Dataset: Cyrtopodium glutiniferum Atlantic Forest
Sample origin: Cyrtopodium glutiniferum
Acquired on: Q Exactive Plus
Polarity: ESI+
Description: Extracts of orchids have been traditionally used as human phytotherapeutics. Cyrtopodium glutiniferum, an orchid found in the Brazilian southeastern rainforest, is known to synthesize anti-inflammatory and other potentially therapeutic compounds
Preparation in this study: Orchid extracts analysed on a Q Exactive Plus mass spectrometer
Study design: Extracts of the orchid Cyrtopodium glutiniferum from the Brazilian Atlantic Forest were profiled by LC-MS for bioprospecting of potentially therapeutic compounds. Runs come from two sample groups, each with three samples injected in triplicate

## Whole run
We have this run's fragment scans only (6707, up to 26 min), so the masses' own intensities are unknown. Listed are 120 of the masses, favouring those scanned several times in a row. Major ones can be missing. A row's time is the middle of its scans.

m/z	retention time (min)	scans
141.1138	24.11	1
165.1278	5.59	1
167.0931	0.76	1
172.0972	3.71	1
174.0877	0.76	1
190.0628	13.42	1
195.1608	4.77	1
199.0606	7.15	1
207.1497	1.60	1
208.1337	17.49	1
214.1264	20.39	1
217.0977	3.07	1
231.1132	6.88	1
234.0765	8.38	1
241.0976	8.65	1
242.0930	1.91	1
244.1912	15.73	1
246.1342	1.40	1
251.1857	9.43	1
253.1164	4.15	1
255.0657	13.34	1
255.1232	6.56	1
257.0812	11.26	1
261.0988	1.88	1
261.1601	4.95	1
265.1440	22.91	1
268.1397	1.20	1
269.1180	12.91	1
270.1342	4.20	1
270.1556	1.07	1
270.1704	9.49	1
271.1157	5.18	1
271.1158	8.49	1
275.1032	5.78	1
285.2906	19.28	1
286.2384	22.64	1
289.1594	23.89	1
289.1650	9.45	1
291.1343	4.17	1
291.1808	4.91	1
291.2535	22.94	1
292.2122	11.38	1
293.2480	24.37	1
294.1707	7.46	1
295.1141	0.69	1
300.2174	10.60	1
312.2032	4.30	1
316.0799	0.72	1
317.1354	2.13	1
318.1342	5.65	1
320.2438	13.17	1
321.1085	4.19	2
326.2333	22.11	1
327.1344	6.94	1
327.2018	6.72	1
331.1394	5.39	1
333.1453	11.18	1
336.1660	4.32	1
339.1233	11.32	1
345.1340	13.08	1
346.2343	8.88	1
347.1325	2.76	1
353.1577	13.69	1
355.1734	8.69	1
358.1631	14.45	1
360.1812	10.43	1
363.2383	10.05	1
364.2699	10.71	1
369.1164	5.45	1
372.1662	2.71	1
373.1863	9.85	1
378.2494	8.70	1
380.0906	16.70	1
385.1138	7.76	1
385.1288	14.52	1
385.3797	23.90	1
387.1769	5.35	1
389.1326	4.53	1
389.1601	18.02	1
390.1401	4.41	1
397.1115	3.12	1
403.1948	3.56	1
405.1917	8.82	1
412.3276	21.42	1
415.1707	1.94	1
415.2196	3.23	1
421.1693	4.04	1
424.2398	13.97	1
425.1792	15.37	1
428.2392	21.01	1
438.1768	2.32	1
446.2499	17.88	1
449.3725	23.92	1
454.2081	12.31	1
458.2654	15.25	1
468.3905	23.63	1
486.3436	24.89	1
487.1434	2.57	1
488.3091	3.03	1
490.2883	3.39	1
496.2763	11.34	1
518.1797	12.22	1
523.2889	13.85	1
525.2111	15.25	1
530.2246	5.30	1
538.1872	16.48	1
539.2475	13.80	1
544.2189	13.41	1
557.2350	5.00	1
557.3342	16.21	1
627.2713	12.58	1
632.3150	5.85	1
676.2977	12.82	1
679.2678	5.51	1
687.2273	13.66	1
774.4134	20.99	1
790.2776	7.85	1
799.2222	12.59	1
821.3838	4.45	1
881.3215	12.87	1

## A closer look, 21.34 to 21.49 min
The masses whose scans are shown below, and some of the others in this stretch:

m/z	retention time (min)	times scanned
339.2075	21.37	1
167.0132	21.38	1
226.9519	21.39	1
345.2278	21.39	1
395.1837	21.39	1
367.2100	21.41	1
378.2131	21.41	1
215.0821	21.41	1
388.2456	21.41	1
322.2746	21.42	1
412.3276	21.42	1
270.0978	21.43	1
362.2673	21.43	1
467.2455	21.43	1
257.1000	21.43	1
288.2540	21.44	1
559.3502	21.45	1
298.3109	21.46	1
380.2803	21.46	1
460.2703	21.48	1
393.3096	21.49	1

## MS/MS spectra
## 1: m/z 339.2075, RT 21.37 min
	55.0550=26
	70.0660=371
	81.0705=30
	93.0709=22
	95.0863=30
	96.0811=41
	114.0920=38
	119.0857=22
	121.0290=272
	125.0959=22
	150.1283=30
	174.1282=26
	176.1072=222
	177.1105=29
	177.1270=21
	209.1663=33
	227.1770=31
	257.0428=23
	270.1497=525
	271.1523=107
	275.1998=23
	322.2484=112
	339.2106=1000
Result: Tentative composition C21H27N2O2+.
Assigned peaks:
m/z 55.0550 C4H7+
m/z 70.0660 C4H8N+
m/z 81.0705 C6H9+
m/z 93.0709 C7H9+
m/z 95.0863 C7H11+
m/z 96.0811 C6H10N+
m/z 114.0920 C6H12NO+
m/z 119.0857 C9H11+
m/z 121.0290 C7H5O2+
m/z 125.0959 C8H13O+
m/z 150.1283 C10H16N+
m/z 174.1282 C12H16N+
m/z 176.1072 C11H14NO+
m/z 209.1663 C12H21N2O+
m/z 270.1497 C17H20NO2+
m/z 339.2106 precursor

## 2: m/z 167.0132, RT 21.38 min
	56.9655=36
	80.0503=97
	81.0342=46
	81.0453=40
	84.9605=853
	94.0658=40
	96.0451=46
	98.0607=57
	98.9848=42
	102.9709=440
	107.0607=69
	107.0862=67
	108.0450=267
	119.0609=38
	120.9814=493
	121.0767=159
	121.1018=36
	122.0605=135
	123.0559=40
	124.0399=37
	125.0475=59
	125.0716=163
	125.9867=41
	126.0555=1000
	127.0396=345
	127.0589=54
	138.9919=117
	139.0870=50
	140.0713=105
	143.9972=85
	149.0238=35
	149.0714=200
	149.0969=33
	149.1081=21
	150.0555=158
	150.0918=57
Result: Likely calcium adduct ion: CaC5H7N2O2+.

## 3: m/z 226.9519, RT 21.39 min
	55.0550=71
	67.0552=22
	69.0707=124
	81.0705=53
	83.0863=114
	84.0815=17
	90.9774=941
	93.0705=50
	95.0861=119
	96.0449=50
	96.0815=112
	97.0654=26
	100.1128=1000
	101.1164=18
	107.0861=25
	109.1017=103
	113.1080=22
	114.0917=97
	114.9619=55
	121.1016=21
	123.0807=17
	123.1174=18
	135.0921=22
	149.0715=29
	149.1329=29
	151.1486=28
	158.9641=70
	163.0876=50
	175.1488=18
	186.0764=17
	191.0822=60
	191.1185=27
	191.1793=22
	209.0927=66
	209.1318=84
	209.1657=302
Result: Reads as salt cluster ion.

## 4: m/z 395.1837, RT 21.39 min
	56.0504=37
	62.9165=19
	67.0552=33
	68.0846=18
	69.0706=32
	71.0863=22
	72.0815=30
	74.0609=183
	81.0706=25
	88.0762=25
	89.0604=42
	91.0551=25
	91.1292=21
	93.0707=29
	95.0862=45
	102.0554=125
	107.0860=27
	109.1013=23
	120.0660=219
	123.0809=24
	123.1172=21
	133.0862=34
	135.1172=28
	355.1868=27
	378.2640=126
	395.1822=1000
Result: Fragments with one fitting formula: 135.1172 C10H15+, 133.0862 C6H13O3+, 123.1172 C9H15+, 123.0809 C8H11O+, 120.0660 C4H10NO3+, 109.1013 C8H13+, 107.0860 C8H11+, 102.0554 C4H8NO2+, 95.0862 C7H11+, 93.0707 C7H9+, 91.0551 C7H7+, 89.0604 C4H9O2+, 88.0762 C4H10NO+, 81.0706 C6H9+, 74.0609 C3H8NO+, 72.0815 C4H10N+, 71.0863 C5H11+, 69.0706 C5H9+.

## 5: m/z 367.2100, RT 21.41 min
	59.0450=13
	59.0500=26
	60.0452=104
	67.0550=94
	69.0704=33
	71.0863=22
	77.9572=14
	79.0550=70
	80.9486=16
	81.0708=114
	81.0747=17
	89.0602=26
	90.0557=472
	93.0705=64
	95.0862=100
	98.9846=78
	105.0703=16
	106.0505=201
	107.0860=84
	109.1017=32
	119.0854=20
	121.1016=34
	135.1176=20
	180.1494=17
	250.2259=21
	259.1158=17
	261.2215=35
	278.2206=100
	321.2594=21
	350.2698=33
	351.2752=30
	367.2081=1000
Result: Fragments with one fitting formula: 121.1016 C9H13+, 109.1017 C8H13+, 107.0860 C8H11+, 106.0505 C3H8NO3+, 95.0862 C7H11+, 93.0705 C7H9+, 90.0557 C3H8NO2+, 89.0602 C4H9O2+, 79.0550 C6H7+, 69.0704 C5H9+, 67.0550 C5H7+, 60.0452 C2H6NO+.

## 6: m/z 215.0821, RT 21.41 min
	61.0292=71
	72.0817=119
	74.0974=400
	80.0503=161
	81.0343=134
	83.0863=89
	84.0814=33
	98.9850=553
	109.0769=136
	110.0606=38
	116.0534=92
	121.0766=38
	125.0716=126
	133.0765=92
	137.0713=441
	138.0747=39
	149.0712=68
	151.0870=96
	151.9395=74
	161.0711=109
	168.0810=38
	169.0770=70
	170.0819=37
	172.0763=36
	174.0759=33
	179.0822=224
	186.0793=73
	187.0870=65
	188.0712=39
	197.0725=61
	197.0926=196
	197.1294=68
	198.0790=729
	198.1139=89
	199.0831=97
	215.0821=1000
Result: Ion formula C12H11N2O2+; adduct and structure open.

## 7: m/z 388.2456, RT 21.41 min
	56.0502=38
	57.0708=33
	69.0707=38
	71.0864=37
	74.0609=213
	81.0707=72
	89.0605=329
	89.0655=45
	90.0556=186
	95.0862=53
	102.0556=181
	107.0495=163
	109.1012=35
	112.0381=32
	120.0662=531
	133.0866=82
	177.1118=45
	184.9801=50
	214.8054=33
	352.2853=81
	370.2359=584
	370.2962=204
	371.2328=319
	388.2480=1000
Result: Formula candidates: C18H34N3O6+ 0.74. Top candidate: [M+H]+ of C18H33N3O6. Under C18H34N3O6+: fragment formulas: 370.2359 C18H32N3O5+, 133.0866 C6H13O3+, 120.0662 C4H10NO3+, 109.1012 C8H13+, 107.0495 C7H7O+, 102.0556 C4H8NO2+, 95.0862 C7H11+, 90.0556 C3H8NO2+, 89.0605 C4H9O2+, 81.0707 C6H9+, 74.0609 C3H8NO+, 71.0864 C5H11+, 69.0707 C5H9+, 57.0708 C4H9+, 56.0502 C3H6N+. Losses from the precursor: H2O to 370.2359.

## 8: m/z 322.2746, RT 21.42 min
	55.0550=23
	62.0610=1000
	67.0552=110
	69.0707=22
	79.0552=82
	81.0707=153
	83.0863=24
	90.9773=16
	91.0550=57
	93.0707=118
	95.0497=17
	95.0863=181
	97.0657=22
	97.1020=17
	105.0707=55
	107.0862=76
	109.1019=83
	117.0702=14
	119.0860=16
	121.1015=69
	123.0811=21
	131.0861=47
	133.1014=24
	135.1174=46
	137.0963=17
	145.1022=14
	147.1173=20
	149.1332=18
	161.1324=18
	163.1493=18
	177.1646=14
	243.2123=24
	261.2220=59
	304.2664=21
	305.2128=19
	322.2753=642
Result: A weak lead: NAE 18:3, C20H35NO2, [M+H]+.
Assigned peaks:
m/z 62.0610 C2H8NO+
m/z 67.0552 C5H7+
m/z 79.0552 C6H7+
m/z 81.0707 C6H9+
m/z 91.0550 C7H7+
m/z 93.0707 C7H9+
m/z 95.0863 C7H11+
m/z 105.0707 C8H9+
m/z 107.0862 C8H11+
m/z 109.1019 C8H13+
m/z 121.1015 C9H13+
m/z 131.0861 C10H11+
m/z 135.1174 C10H15+
m/z 261.2220 C18H29O+
m/z 322.2753 precursor

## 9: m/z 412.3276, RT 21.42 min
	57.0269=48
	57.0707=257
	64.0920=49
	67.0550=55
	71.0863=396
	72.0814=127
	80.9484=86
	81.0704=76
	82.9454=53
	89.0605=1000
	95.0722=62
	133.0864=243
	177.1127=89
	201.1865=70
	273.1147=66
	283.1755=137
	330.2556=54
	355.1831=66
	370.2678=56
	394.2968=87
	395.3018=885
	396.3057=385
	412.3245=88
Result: C20H46NO7+; most likely C20H42O7 as [M+NH4]+. No structure assigned. Likely class: Organooxygen compounds. This scan alone may not settle the call.
Ranked candidates for C20H42O7 [M+NH4]+:
CCCCCCCCOCCOCCOCCOCCOCCOCCO, p=34%
something else, p=66%
Assigned peaks:
m/z 57.0707 C4H9+
m/z 67.0550 C5H7+
m/z 71.0863 C5H11+
m/z 81.0704 C6H9+
m/z 89.0605 C4H9O2+
m/z 133.0864 C6H13O3+
m/z 177.1127 C8H17O4+
m/z 201.1865 C12H25O2+
m/z 395.3018 C20H43O7+
m/z 412.3245 precursor

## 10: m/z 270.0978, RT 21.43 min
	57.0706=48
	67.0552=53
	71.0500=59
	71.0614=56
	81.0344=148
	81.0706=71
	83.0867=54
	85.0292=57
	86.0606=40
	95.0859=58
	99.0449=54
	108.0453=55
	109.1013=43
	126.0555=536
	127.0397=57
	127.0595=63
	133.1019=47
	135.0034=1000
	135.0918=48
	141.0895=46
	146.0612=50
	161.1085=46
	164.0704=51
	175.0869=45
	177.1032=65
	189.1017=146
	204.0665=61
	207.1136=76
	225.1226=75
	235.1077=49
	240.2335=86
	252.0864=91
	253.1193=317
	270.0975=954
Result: Tentative composition C12H16NO6+. This spectrum alone may not be enough to confirm it.

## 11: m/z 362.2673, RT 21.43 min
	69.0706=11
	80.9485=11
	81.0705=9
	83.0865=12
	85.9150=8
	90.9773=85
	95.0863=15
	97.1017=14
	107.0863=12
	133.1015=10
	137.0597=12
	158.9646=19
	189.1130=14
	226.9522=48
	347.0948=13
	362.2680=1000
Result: Fragments with one fitting formula: 133.1015 C10H13+, 107.0863 C8H11+, 97.1017 C7H13+, 95.0863 C7H11+, 83.0865 C6H11+, 81.0705 C6H9+, 69.0706 C5H9+.

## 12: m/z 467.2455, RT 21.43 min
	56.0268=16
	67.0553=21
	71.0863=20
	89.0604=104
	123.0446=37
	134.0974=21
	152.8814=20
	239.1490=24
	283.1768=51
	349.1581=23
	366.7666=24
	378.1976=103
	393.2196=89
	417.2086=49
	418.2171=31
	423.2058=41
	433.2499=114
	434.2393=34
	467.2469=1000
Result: Fragments with one fitting formula: 134.0974 C9H12N+, 123.0446 C7H7O2+, 89.0604 C4H9O2+, 71.0863 C5H11+.

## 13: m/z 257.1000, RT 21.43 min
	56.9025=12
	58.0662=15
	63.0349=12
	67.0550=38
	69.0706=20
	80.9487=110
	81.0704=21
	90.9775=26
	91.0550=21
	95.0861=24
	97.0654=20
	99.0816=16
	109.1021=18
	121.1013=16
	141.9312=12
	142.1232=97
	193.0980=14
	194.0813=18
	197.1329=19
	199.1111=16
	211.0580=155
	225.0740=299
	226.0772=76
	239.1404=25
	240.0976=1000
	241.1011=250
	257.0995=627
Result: Formula candidates: C16H17OS+ 0.33. Losses from the precursor: CH4O to 225.0740, C2H6O to 211.0580.

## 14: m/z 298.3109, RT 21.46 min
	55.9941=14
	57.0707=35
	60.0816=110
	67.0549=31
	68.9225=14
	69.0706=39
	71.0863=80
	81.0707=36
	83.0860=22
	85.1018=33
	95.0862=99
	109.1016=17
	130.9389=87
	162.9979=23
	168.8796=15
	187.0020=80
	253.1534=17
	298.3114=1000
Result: Tentative composition C19H40NO+.
Assigned peaks:
m/z 57.0707 C4H9+
m/z 60.0816 C3H10N+
m/z 67.0549 C5H7+
m/z 69.0706 C5H9+
m/z 71.0863 C5H11+
m/z 81.0707 C6H9+
m/z 83.0860 C6H11+
m/z 85.1018 C6H13+
m/z 95.0862 C7H11+
m/z 109.1016 C8H13+
m/z 298.3114 precursor

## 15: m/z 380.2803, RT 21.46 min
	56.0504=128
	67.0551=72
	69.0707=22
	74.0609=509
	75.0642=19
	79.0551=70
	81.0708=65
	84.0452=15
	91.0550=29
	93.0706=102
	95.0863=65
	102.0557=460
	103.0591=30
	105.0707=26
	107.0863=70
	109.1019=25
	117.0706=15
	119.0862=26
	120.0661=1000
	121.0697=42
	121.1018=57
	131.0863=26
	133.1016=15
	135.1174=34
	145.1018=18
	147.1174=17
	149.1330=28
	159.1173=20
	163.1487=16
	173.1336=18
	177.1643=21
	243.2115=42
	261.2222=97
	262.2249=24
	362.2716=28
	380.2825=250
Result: C22H38NO4+; most likely C22H37NO4 as [M+H]+. No structure assigned. Likely class: Carboxylic acids and derivatives.
Assigned peaks:
m/z 56.0504 C3H6N+
m/z 67.0551 C5H7+
m/z 74.0609 C3H8NO+
m/z 79.0551 C6H7+
m/z 81.0708 C6H9+
m/z 93.0706 C7H9+
m/z 95.0863 C7H11+
m/z 102.0557 C4H8NO2+
m/z 107.0863 C8H11+
m/z 120.0661 C4H10NO3+
m/z 121.1018 C9H13+
m/z 243.2115 C18H27+
m/z 261.2222 C18H29O+
m/z 380.2825 precursor

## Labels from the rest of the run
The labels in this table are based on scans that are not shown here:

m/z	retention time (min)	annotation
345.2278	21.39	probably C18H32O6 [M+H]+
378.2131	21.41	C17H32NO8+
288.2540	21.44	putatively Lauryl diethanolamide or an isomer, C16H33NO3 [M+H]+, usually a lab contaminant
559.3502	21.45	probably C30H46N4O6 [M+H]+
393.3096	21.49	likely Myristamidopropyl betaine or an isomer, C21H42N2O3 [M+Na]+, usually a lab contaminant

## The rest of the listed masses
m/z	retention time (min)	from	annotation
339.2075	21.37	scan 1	tentatively C21H27N2O2+
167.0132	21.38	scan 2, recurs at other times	probably a calcium adduct ion (perhaps background, or a peak's tail)
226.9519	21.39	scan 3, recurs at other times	probably a salt cluster ion (perhaps background, or a peak's tail)
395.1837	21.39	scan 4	unlabelled
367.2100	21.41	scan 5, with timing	probably [M+Na]+ of the molecule that gives 345.2278 (C18H32O6)
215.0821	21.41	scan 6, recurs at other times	probably C12H11N2O2+ (perhaps background, or a peak's tail)
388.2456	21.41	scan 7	unlabelled
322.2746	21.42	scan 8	tentatively NAE 18:3, C20H35NO2 [M+H]+
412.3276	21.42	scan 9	probably C20H42O7 [M+NH4]+
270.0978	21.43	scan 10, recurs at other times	tentatively C12H16NO6+ (perhaps background, or a peak's tail)
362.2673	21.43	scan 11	unlabelled
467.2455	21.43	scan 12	unlabelled
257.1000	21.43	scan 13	unlabelled
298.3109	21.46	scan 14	tentatively C19H40NO+
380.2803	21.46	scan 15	probably C22H37NO4 [M+H]+
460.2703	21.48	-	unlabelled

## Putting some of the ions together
- At 21.39 min, 2 masses probably come from one molecule, C18H32O6: 345.2278 [M+H]+ and 367.2100 [M+Na]+.